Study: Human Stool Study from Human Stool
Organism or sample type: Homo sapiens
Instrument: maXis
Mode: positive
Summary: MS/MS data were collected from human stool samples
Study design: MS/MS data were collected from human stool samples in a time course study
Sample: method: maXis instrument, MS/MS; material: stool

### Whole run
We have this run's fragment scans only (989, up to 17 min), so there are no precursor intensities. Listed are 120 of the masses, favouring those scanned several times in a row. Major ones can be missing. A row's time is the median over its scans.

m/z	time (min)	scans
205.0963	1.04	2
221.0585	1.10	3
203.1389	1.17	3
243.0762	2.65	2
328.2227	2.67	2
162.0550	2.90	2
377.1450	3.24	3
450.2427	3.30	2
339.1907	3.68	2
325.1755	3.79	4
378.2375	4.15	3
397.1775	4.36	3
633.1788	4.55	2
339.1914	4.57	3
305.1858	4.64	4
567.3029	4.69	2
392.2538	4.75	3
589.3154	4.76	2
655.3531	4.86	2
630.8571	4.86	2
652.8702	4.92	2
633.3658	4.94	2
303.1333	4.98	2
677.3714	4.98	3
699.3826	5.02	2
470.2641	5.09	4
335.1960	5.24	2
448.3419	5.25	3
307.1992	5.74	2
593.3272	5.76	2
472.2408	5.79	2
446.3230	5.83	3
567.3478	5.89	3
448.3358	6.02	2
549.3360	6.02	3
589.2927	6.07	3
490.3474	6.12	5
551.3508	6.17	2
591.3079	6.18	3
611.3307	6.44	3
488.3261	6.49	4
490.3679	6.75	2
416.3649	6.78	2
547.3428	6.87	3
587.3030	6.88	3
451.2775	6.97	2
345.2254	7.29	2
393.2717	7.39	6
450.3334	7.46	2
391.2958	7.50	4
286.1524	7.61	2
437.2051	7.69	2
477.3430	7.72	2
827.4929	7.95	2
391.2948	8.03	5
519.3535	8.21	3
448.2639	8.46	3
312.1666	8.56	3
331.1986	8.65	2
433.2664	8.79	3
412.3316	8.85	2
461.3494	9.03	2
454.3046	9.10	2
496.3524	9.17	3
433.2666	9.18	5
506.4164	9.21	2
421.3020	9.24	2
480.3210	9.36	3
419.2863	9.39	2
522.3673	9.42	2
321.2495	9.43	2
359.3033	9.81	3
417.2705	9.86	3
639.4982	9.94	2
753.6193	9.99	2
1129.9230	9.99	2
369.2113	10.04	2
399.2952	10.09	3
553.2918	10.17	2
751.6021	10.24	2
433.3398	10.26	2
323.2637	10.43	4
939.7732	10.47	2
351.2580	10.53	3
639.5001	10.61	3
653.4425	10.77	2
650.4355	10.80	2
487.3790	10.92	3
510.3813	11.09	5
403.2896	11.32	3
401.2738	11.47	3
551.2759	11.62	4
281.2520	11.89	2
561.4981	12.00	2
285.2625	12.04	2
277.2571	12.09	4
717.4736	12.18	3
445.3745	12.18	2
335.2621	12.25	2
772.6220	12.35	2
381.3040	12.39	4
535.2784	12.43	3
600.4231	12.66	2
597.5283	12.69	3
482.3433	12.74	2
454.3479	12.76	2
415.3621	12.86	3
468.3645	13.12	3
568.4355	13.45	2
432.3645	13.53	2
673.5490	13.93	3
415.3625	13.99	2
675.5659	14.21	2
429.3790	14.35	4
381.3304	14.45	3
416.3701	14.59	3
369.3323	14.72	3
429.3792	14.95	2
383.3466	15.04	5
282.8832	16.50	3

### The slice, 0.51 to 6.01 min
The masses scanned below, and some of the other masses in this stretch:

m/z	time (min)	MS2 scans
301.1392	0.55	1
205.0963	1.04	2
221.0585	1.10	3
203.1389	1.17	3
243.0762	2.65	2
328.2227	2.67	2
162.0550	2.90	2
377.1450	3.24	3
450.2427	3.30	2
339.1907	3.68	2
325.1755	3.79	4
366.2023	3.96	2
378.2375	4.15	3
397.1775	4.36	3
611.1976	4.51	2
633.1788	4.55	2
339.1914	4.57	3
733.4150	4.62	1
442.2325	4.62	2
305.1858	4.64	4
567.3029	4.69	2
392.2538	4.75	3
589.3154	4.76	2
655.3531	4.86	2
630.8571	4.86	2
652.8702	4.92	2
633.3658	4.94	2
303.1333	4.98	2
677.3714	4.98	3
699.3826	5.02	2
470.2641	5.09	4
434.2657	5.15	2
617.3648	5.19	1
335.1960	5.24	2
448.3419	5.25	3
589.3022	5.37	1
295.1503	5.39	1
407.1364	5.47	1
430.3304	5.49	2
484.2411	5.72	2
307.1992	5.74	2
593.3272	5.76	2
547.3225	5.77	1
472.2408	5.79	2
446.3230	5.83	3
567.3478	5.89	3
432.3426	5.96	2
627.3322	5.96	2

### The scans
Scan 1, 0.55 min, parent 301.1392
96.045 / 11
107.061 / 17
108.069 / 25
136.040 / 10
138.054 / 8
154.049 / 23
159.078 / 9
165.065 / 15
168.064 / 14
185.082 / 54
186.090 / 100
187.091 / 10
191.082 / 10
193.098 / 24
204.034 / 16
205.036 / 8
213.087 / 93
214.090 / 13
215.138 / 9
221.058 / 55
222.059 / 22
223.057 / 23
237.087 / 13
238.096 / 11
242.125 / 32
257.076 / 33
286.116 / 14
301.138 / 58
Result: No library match. Candidate ion formulas, none certain: C13H21N2O6+, score 0.18.

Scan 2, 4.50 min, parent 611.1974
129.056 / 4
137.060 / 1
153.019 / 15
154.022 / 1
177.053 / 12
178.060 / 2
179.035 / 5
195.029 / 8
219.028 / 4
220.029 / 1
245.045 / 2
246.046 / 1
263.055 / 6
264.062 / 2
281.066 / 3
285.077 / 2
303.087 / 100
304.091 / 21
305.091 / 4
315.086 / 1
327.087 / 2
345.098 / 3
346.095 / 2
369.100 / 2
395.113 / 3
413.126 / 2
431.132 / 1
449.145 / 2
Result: [M+H]+ of C28H34O15; a weak lead is Hesperidin, COc1ccc(C2CC(=O)c3c(O)cc(OC4OC(COC5OC(C)C(O)C(O)C5O)C(O)C(O)C4O)cc3O2)cc1O or something close to it. (p = 0.51).
Assigned peaks:
303.087: C16H15O6+
263.055: C13H11O6+
195.029: C9H7O5+
179.035: C9H7O4+
177.053: C10H9O3+
153.019: C7H5O4+
129.056: C6H9O3+

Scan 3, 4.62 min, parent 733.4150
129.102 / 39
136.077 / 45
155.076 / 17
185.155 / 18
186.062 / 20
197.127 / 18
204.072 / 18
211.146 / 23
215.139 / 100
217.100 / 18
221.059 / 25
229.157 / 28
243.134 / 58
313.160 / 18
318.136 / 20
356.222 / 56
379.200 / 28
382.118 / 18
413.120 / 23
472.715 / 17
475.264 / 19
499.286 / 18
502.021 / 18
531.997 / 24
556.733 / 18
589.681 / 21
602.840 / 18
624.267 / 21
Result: Best ion formula, uncertain: C36H57N6O10+. This scan alone may not settle the call. (p = 0.77).
Assigned peaks:
217.100: C17H13+
215.139: C10H19N2O3+
204.072: C5H10N5O4+
197.127: C10H17N2O2+
185.155: C11H21O2+
136.077: C8H10NO+
129.102: C6H13N2O+

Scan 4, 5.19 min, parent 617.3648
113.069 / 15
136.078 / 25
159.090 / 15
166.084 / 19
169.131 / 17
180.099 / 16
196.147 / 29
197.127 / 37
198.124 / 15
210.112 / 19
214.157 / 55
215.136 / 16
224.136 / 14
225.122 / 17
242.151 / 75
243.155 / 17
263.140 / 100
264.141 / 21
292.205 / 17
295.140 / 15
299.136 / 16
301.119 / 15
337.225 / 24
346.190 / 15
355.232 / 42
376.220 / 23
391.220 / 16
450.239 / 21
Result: C31H49N6O7+; most likely C31H48N6O7 as [M+H]+. No structure assigned. (p = 0.85). Class: Polypeptides. This scan alone may not settle the call.
Assigned peaks:
450.239: C21H32N5O6+
295.140: C13H19N4O4+
263.140: C14H19N2O3+
242.151: C11H20N3O3+
224.136: C6H18N5O4+
210.112: C11H16NO3+
198.124: C9H16N3O2+
180.099: C5H14N3O4+
159.090: C10H11N2+

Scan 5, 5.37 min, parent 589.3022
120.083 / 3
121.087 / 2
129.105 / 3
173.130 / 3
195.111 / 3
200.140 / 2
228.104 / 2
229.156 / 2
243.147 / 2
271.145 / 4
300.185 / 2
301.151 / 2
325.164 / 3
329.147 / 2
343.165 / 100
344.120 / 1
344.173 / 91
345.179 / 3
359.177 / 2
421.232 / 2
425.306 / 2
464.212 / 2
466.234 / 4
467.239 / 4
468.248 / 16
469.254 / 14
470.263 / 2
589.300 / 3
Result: [M+H]+ of C33H40N4O6; best candidate, uncertain: C=CC1=C(C)C(CC2=NC(=Cc3[nH]c(CC4NC(=O)C(C)=C4CC)c(C)c3CCC(=O)O)C(CCC(=O)O)=C2C)NC1=O. (p = 0.53). Class: Tetrapyrroles and derivatives.
Possible structures for C33H40N4O6 [M+H]+ (probability):
C=CC1=C(C)C(CC2=NC(=Cc3[nH]c(CC4NC(=O)C(C)=C4CC)c(C)c3CCC(=O)O)C(CCC(=O)O)=C2C)NC1=O: 53%
none of these: 47%

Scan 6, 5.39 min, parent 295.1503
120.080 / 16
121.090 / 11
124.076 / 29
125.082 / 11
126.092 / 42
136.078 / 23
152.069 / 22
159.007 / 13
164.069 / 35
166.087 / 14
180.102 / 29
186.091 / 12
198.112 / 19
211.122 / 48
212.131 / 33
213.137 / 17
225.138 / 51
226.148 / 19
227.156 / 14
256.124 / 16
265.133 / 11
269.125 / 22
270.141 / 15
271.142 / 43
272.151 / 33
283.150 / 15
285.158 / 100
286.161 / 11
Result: Best ion formula, uncertain: C11H23N2O7+. This spectrum alone may not be enough to confirm it. Much of the strong signal is not assigned to this ion.

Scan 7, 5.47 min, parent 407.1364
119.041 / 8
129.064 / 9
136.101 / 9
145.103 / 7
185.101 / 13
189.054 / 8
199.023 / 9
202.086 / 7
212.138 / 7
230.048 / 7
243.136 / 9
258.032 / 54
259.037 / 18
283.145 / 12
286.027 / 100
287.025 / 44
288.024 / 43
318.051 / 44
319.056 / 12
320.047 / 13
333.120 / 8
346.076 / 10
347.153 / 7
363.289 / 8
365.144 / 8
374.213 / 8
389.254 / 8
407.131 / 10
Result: Composition C20H24ClN2O5+; not identified further. Much of the strong signal is not assigned to this ion.

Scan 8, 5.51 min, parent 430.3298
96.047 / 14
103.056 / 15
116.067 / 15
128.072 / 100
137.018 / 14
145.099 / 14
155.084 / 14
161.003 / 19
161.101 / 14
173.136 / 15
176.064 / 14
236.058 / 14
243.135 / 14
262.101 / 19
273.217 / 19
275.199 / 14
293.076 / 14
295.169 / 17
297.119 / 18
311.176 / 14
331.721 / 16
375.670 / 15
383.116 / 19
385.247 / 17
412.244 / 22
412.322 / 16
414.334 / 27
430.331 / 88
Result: Best ion formula, uncertain: C27H44NO3+. Much of the strong signal is not assigned to this ion.

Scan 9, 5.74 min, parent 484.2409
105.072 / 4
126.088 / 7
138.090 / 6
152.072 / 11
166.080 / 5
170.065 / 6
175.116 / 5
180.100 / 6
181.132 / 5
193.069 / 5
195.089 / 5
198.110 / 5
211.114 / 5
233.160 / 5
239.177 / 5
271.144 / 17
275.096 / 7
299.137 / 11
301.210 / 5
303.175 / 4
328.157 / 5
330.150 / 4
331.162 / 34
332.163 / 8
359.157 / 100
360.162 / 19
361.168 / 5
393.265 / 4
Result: Best ion formula, uncertain: C26H34N3O6+. This scan alone may not settle the call. (p = 0.85).
Assigned peaks:
359.157: C19H23N2O5+
331.162: C18H23N2O4+
328.157: C19H22NO4+
303.175: C22H23O+
299.137: C17H19N2O3+
271.144: C16H19N2O2+
211.114: C15H15O+
198.110: C5H16N3O5+
181.132: C10H17N2O+
180.100: C10H14NO2+
170.065: C4H12NO6+
152.072: C8H10NO2+
138.090: C8H12NO+
105.072: C8H9+

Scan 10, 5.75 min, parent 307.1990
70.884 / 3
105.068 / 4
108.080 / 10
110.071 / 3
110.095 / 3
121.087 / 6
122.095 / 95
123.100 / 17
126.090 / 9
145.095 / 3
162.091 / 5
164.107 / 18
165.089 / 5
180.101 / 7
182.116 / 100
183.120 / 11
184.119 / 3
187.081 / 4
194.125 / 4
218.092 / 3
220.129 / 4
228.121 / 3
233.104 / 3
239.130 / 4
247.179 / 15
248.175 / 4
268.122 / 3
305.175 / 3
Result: Best ion formula, uncertain: C17H27N2O3+. (p = 0.51).
Assigned peaks:
247.179: C15H23N2O+ (loss of C2H4O2)
182.116: C10H16NO2+
180.101: C10H14NO2+
165.089: C10H13O2+
164.107: C10H14NO+
162.091: C10H12NO+
126.090: C7H12NO+
122.095: C8H12N+
121.087: C5H13O3+
108.080: C7H10N+
105.068: C8H9+

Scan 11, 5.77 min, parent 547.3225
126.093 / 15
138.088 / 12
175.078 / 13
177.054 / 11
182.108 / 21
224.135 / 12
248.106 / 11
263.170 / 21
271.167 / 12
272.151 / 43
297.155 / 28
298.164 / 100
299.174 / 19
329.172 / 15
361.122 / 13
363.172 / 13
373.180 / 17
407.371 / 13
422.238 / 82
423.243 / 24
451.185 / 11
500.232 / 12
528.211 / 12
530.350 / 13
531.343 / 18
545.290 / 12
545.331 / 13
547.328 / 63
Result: Best ion formula, uncertain: C32H43N4O4+. This scan alone may not settle the call. (p = 0.64).
Assigned peaks:
547.328: C32H43N4O4+ (precursor)
373.180: C25H25O3+
363.172: C22H23N2O3+
361.122: C21H17N2O4+
297.155: C13H21N4O4+
263.170: C10H23N4O4+
177.054: C10H9O3+
138.088: C3H12N3O3+

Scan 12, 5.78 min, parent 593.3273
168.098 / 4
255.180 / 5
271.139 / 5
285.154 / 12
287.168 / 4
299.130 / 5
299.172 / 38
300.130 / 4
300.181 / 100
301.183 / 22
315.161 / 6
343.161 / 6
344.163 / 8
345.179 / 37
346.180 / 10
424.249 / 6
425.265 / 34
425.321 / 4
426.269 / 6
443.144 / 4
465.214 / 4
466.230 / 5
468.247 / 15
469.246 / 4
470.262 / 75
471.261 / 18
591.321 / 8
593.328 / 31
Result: C33H45N4O6+; most likely C33H44N4O6 as [M+H]+. No structure assigned. (p = 0.89). Class: Tetrapyrroles and derivatives.
Assigned peaks:
470.262: C26H36N3O5+
468.247: C26H34N3O5+
466.230: C26H32N3O5+
300.181: C15H26NO5+
285.154: C12H21N4O4+
271.139: C11H19N4O4+
255.180: C12H23N4O2+
Possible structures for C33H44N4O6 [M+H]+ (probability):
Urobilinogen, CCC1=C(C)C(Cc2[nH]c(Cc3[nH]c(CC4NC(=O)C(C)=C4CC)c(C)c3CCC(=O)O)c(CCC(=O)O)c2C)NC1=O: 49%
CCC=C(C)C(Cc1[nH]c(C=C2N=C(CC3NC(=O)C(C)=C3CC)C(C)=C2CCC(=O)O)c(CCC(=O)O)c1C)NC=O: 4%
none of these: 47%

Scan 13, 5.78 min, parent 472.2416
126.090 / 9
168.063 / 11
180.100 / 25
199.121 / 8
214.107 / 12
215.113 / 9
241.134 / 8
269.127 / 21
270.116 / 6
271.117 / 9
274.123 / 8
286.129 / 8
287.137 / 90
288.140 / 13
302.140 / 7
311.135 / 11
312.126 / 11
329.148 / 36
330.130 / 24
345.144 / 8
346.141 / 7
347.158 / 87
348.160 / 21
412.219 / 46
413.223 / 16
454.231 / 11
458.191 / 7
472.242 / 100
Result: C25H34N3O6+; most likely C25H33N3O6 as [M+H]+. No structure assigned. (p = 0.88).
Assigned peaks:
472.242: C25H34N3O6+ (precursor)
454.231: C25H32N3O5+ (loss of H2O)
412.219: C23H30N3O4+ (loss of C2H4O2)
347.158: C18H23N2O5+
345.144: C18H21N2O5+
330.130: C18H20NO5+
329.148: C18H21N2O4+
312.126: C18H18NO4+
302.140: C17H20NO4+
286.129: C13H20NO6+
271.117: C13H19O6+
269.127: C16H17N2O2+
241.134: C15H17N2O+
214.107: C10H16NO4+
199.121: C13H15N2+
126.090: C7H12NO+

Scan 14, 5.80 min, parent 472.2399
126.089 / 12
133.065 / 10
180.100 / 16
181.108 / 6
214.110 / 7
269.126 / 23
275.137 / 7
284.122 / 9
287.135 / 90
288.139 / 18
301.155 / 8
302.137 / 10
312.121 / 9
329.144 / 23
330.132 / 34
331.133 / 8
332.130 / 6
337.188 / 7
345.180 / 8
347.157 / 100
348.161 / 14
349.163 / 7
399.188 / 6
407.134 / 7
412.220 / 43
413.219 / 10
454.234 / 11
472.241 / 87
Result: C25H34N3O6+; most likely C25H33N3O6 as [M+H]+. No structure assigned. (p = 0.88). Class: Tetrapyrroles and derivatives.
Assigned peaks:
472.241: C25H34N3O6+ (precursor)
454.234: C25H32N3O5+ (loss of H2O)
412.220: C23H30N3O4+ (loss of C2H4O2)
399.188: C22H27N2O5+ (loss of C3H7NO)
347.157: C18H23N2O5+
345.180: C19H25N2O4+
330.132: C18H20NO5+
284.122: C12H18N3O5+
275.137: C15H19N2O3+
181.108: C7H17O5+
180.100: C10H14NO2+
133.065: C9H9O+

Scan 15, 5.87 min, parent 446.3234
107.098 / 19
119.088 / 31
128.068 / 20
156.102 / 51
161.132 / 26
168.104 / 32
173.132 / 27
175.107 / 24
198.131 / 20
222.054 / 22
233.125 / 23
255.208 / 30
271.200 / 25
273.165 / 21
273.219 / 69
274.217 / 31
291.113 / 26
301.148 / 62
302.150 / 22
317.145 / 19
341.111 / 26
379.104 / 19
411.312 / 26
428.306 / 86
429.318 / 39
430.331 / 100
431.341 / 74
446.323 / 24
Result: Best ion formula, uncertain: C27H44NO4+. This scan alone may not settle the call. Much of the strong signal is not assigned to this ion.

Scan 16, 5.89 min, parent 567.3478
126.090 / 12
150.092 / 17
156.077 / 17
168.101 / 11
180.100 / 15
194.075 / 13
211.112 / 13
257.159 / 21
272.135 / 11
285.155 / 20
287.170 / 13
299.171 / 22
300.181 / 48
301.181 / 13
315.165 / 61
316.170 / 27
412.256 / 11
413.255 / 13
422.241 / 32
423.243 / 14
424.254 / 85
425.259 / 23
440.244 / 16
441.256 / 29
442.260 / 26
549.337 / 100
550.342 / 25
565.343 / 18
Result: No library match. Formula: undetermined. Mass differences fit H2O to 549.337.

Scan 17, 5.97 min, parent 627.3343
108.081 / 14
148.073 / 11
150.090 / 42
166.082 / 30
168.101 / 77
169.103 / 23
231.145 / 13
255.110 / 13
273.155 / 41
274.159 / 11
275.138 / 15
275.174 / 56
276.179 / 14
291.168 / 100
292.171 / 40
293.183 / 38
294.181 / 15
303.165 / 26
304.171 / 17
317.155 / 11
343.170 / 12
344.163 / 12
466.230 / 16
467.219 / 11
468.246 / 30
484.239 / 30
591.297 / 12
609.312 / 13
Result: C33H47N4O8+; most likely C33H46N4O8 as [M+H]+. No structure assigned. (p = 0.87).
Assigned peaks:
468.246: C26H34N3O5+
466.230: C26H32N3O5+
343.170: C24H23O2+
317.155: C22H21O2+
304.171: C21H22NO+
303.165: C12H23N4O5+
294.181: C15H24N3O3+
273.155: C11H21N4O4+
231.145: C9H19N4O3+
168.101: C9H14NO2+
166.082: C4H12N3O4+
150.090: C9H12NO+
148.073: C4H10N3O3+
108.081: C7H10N+

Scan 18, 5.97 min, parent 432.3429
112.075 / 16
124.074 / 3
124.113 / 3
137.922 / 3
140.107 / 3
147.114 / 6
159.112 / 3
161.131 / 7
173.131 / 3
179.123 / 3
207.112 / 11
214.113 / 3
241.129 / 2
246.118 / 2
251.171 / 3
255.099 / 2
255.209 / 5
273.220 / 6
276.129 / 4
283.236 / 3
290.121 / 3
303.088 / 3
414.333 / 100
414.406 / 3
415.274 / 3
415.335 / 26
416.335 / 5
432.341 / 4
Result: [M+H]+ of C27H45NO3; a weak lead is CC1CNC2C(C)C3C(CC4C5CCC6CC(O)CCC6(C)C5CCC43C)OC2(O)C1 or something close to it. (p = 0.50). Class: Steroids and steroid derivatives. This scan alone may not settle the call.
Assigned peaks:
414.333: C27H44NO2+ (loss of H2O)
273.220: C19H29O+
255.209: C19H27+
161.131: C12H17+
112.075: C6H10NO+
Possible structures for C27H45NO3 [M+H]+ (probability):
CC1CNC2C(C)C3C(CC4C5CCC6CC(O)CCC6(C)C5CCC43C)OC2(O)C1: 32%
CC1CNC2(CC1O)OC1CC3C4CCC5CC(O)CCC5(C)C4CCC3(C)C1C2C: 5%
Peimine, CC1CCC2N(C1)CC1C3CC4C(CC(O)C5CC(O)CCC54C)C3CCC1C2(C)O: 3%
none of these: 60%

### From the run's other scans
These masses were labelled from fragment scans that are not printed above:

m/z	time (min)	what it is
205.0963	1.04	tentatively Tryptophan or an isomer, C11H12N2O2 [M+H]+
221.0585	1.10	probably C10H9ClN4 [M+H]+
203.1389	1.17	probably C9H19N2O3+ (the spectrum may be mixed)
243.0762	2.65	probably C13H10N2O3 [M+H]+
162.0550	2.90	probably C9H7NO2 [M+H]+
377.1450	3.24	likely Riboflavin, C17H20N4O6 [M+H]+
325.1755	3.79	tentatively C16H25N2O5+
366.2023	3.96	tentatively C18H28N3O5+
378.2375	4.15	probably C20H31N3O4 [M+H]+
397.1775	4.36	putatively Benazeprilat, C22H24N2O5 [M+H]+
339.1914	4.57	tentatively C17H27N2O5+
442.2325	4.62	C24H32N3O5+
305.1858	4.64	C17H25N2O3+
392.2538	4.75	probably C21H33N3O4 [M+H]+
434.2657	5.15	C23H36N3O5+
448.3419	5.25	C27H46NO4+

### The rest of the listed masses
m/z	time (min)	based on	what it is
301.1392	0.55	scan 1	unassigned
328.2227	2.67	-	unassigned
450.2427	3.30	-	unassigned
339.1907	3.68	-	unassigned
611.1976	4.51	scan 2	tentatively Hesperidin or an isomer, C28H34O15 [M+H]+
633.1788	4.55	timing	probably [M+Na]+ of the molecule that gives 611.1976 (tentatively Hesperidin or an isomer)
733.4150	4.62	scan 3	tentatively C36H57N6O10+
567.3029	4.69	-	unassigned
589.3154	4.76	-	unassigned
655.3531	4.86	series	likely an ethoxylated polymer, one of a series 44.026 Da apart in neutral mass
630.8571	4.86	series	likely an ethoxylated polymer, one of a series 44.026 Da apart in neutral mass
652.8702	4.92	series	likely an ethoxylated polymer, one of a series 44.026 Da apart in neutral mass
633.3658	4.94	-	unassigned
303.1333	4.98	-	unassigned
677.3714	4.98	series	likely an ethoxylated polymer, one of a series 44.026 Da apart in neutral mass
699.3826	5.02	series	likely an ethoxylated polymer, one of a series 44.026 Da apart in neutral mass
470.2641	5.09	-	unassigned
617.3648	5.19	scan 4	probably C31H48N6O7 [M+H]+
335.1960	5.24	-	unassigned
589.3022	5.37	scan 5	tentatively C=CC1=C(C)C(CC2=NC(=Cc3[nH]c(CC4NC(=O)C(C)=C4CC)c(C)c3CCC(=O)O)C(CCC(=O)O)=C2C)NC1=O, C33H40N4O6 [M+H]+
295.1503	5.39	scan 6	tentatively C11H23N2O7+ (the spectrum may be mixed)
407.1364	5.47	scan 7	probably C20H24ClN2O5+ (the spectrum may be mixed)
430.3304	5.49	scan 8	tentatively C27H44NO3+ (the spectrum may be mixed)
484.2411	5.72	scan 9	tentatively C26H34N3O6+
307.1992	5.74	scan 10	tentatively C17H27N2O3+
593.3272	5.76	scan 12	probably C33H44N4O6 [M+H]+
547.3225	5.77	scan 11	tentatively C32H43N4O4+
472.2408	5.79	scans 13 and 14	probably C25H33N3O6 [M+H]+
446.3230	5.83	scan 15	tentatively C27H44NO4+ (the spectrum may be mixed)
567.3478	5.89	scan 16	unassigned
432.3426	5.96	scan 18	tentatively CC1CNC2C(C)C3C(CC4C5CCC6CC(O)CCC6(C)C5CCC43C)OC2(O)C1 or an isomer, C27H45NO3 [M+H]+
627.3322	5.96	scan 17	probably C33H46N4O8 [M+H]+

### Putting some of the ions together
- At 4.51 min, 2 masses probably come from one molecule, tentatively Hesperidin or an isomer (C28H34O15): 611.1976 [M+H]+ and 633.1788 [M+Na]+.